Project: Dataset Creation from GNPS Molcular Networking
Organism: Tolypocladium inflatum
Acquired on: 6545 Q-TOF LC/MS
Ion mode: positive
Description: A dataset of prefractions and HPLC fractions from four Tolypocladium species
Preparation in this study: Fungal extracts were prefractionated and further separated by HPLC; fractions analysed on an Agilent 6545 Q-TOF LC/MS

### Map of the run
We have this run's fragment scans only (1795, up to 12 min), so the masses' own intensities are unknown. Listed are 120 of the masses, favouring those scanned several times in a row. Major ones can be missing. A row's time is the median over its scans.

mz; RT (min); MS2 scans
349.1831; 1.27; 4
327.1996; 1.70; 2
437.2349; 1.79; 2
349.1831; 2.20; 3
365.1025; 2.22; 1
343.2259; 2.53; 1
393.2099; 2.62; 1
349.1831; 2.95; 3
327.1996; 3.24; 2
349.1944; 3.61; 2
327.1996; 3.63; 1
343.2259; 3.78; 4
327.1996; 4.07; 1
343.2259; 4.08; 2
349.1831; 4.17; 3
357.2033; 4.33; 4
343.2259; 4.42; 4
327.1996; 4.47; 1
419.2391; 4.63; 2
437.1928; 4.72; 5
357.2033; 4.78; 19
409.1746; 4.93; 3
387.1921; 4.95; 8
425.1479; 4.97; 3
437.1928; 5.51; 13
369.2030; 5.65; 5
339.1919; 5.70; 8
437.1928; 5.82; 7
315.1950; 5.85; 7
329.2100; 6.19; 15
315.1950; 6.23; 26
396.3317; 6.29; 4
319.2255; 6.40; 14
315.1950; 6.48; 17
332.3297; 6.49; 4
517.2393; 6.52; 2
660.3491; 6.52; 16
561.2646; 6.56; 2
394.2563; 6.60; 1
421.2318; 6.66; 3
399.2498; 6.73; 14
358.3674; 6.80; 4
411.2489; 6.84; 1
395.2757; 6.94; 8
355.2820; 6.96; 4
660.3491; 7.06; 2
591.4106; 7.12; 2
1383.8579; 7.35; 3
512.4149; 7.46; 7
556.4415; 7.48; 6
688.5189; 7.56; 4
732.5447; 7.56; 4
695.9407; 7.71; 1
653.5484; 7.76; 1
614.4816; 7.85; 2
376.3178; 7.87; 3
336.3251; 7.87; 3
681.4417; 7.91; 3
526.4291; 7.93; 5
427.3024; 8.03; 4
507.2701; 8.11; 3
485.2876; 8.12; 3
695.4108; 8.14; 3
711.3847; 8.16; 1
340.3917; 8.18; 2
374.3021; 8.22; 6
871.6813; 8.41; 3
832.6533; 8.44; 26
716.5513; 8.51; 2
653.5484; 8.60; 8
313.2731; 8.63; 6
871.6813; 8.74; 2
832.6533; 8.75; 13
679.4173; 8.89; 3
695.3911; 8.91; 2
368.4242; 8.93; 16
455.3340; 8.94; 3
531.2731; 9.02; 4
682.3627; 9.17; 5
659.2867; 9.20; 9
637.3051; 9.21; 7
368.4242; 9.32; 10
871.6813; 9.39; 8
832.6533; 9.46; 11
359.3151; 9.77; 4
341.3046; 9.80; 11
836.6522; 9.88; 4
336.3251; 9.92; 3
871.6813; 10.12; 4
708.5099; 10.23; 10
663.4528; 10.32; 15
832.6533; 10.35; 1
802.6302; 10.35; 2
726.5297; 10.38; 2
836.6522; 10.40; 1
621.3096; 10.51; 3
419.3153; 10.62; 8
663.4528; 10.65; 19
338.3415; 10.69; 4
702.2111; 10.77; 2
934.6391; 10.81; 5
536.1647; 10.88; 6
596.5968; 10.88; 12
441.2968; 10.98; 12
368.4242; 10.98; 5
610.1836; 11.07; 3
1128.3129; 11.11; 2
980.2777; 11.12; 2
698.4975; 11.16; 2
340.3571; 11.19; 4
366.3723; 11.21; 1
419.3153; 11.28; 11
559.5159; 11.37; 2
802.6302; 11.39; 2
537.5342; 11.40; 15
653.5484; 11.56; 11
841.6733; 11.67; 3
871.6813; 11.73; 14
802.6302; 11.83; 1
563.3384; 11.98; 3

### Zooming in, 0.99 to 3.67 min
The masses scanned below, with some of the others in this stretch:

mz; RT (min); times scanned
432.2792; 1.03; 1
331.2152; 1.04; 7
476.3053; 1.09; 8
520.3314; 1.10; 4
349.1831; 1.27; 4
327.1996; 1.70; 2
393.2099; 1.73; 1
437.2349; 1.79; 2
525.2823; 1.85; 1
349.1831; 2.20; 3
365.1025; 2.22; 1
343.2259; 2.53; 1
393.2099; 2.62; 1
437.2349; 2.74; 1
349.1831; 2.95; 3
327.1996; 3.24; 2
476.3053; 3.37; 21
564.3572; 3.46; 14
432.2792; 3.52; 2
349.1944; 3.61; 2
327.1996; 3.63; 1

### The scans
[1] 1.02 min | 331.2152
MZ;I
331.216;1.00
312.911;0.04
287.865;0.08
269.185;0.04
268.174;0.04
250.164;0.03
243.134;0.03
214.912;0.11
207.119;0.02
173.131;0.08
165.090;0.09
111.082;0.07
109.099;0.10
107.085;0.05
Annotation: Best ion formula, uncertain: C23H27N2+. This scan alone may not settle the call.

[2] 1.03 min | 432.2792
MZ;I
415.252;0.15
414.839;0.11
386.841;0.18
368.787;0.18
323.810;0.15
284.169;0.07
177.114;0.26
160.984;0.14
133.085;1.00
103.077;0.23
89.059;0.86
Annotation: Best ion formula, uncertain: C18H42NO10+. This scan alone may not settle the call.

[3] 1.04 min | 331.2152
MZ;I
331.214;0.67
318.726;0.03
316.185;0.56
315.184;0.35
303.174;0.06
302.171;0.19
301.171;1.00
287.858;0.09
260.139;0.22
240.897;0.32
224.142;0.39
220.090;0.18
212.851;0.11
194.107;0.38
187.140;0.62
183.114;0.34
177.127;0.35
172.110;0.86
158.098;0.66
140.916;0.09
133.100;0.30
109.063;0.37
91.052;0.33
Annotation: Best ion formula, uncertain: C23H27N2+. This scan alone may not settle the call. Some main peaks are unassigned, so the spectrum may be mixed.

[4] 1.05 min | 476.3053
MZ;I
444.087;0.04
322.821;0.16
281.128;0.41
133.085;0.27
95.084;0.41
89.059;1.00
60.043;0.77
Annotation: Best ion formula, uncertain: C20H46NO11+.

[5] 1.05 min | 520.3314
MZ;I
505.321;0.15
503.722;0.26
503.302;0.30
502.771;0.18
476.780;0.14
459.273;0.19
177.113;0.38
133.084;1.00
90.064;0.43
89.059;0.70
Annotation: Ion formula C22H50NO12+; adduct and structure open. This scan alone may not settle the call. Some main peaks are unassigned, so the spectrum may be mixed.

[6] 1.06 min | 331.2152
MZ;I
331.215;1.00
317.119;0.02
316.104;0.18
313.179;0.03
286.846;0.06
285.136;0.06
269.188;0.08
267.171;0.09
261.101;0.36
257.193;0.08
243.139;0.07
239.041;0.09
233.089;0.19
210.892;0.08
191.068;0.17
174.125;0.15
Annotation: Best ion formula, uncertain: C23H27N2+. This scan alone may not settle the call. Some main peaks are unassigned, so the spectrum may be mixed.

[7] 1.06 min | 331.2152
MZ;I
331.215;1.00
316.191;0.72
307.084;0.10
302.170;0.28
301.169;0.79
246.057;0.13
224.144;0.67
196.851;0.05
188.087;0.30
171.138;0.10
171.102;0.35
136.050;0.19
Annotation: C23H27N2+; most likely C23H26N2 as [M+H]+. No structure assigned. This scan alone may not settle the call. Confidence 0.74.
Candidates, with the chance of each:
  CN(C)c1ccc(C=CC=CC2=[N+](C)c3ccccc3C2(C)C)cc1 as [M]+: 15%
  Cc1ccc2c(c1)c1c3n2CCN(C(C)c2ccccc2)C3CCC1 as [M+H]+: 10%
  CC1(C)C2=CC3(C)N(CN2c2ccccc21)c1ccccc1C3(C)C as [M+H]+: 8%
  other: 67%
Peak formulas, by exact mass:
  m/z 224.144 C16H18N+
  m/z 301.169 C21H21N2+ (C2H6 lost)
  m/z 316.191 C22H24N2+•
  m/z 331.215 precursor

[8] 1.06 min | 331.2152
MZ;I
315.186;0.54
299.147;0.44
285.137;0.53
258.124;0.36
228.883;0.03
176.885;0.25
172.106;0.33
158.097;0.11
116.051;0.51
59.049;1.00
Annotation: Best ion formula, uncertain: C23H27N2+. This scan alone may not settle the call. Some main peaks are unassigned, so the spectrum may be mixed.

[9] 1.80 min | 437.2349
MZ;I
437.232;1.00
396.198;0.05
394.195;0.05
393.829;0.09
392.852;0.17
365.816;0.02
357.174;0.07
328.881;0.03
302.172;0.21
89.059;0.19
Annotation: Best ion formula, uncertain: C18H38NaO10+. This ion alone may not settle the call. Confidence 0.63.
Peak formulas, by exact mass:
  m/z 89.059 C4H9O2+
  m/z 357.174 C14H29O10+ (C4H9Na lost)
  m/z 437.232 precursor

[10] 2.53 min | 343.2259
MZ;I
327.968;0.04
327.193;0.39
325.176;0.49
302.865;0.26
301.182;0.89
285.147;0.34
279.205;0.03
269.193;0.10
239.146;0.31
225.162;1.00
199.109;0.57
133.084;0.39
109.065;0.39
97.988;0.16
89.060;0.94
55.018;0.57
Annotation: By mass alone: 109.065 C7H9O+, 89.060 C4H9O2+, 55.018 C3H3O+. Often a marker: 89.060 (polyethylene glycol unit); isomers are possible. No formula scored well. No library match.

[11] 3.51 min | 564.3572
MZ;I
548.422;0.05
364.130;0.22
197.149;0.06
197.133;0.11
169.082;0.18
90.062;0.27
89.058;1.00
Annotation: Best ion formula, uncertain: C24H54NO13+. This scan alone may not settle the call.

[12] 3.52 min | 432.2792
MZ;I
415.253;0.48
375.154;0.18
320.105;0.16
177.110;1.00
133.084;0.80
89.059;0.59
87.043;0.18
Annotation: Best ion formula, uncertain: C18H42NO10+. This scan alone may not settle the call. Some main peaks are unassigned, so the spectrum may be mixed.

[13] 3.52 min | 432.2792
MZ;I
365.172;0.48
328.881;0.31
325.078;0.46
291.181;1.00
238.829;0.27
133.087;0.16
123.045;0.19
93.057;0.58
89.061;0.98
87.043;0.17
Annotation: Best ion formula, uncertain: C18H42NO10+. This scan alone may not settle the call. Some main peaks are unassigned, so the spectrum may be mixed.

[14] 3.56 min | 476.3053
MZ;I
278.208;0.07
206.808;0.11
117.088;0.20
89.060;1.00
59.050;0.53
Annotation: Tentatively decaethylene glycol, OCCOCCOCCOCCOCCOCCOCCOCCOCCOCCO (C20H42O11, [M+NH4]+). Confidence 0.65.
Candidates for C20H42O11 [M+NH4]+, with the chance of each:
  decaethylene glycol, OCCOCCOCCOCCOCCOCCOCCOCCOCCOCCO: 65%
  other: 35%
Peak formulas, by exact mass:
  m/z 59.050 C3H7O+
  m/z 89.060 C4H9O2+

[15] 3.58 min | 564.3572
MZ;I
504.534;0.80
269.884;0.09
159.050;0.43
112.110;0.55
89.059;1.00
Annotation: Tentatively dodecaethylene glycol, OCCOCCOCCOCCOCCOCCOCCOCCOCCOCCOCCOCCO (C24H50O13, [M+NH4]+).

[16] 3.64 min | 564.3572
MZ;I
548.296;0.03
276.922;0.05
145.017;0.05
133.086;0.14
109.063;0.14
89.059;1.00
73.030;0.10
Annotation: [M+NH4]+ of C24H50O13, probably dodecaethylene glycol, OCCOCCOCCOCCOCCOCCOCCOCCOCCOCCOCCOCCO. This scan alone may not settle the call. Confidence 0.78.
Candidates for C24H50O13 [M+NH4]+, with the chance of each:
  dodecaethylene glycol, OCCOCCOCCOCCOCCOCCOCCOCCOCCOCCOCCOCCO: 78%
  other: 22%
Peak formulas, by exact mass:
  m/z 89.059 C4H9O2+ (piece *CCOCCO)
  m/z 133.086 C6H13O3+ (piece *CCOCCOCCO)

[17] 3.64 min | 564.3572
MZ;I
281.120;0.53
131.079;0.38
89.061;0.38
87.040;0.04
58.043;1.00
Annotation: Ion formula C24H54NO13+; adduct and structure open. This scan alone may not settle the call.

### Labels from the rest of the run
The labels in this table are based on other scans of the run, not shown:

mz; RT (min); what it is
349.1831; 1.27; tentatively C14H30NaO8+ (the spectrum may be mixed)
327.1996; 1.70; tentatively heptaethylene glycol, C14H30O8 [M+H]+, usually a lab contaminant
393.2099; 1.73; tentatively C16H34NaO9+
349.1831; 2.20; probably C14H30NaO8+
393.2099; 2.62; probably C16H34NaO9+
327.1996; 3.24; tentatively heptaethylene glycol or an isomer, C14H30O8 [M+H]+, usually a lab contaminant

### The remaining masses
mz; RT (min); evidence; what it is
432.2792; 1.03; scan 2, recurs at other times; tentatively C18H42NO10+ (perhaps background, or a peak's tail)
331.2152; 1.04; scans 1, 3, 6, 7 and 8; probably C23H26N2 [M+H]+
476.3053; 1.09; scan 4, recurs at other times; tentatively C20H46NO11+ (perhaps background, or a peak's tail)
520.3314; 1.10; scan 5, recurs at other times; probably C22H50NO12+ (the spectrum may be mixed) (perhaps background, or a peak's tail)
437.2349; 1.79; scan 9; tentatively C18H38NaO10+
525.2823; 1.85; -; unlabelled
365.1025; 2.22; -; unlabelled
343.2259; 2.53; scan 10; unlabelled
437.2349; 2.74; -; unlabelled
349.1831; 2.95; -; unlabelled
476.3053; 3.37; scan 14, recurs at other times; tentatively decaethylene glycol, C20H42O11 [M+NH4]+, usually a lab contaminant (perhaps background, or a peak's tail)
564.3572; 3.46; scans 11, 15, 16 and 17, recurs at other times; likely dodecaethylene glycol, C24H50O13 [M+NH4]+, usually a lab contaminant (perhaps background, or a peak's tail)
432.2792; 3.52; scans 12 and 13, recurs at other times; tentatively C18H42NO10+ (the spectrum may be mixed) (perhaps background, or a peak's tail)
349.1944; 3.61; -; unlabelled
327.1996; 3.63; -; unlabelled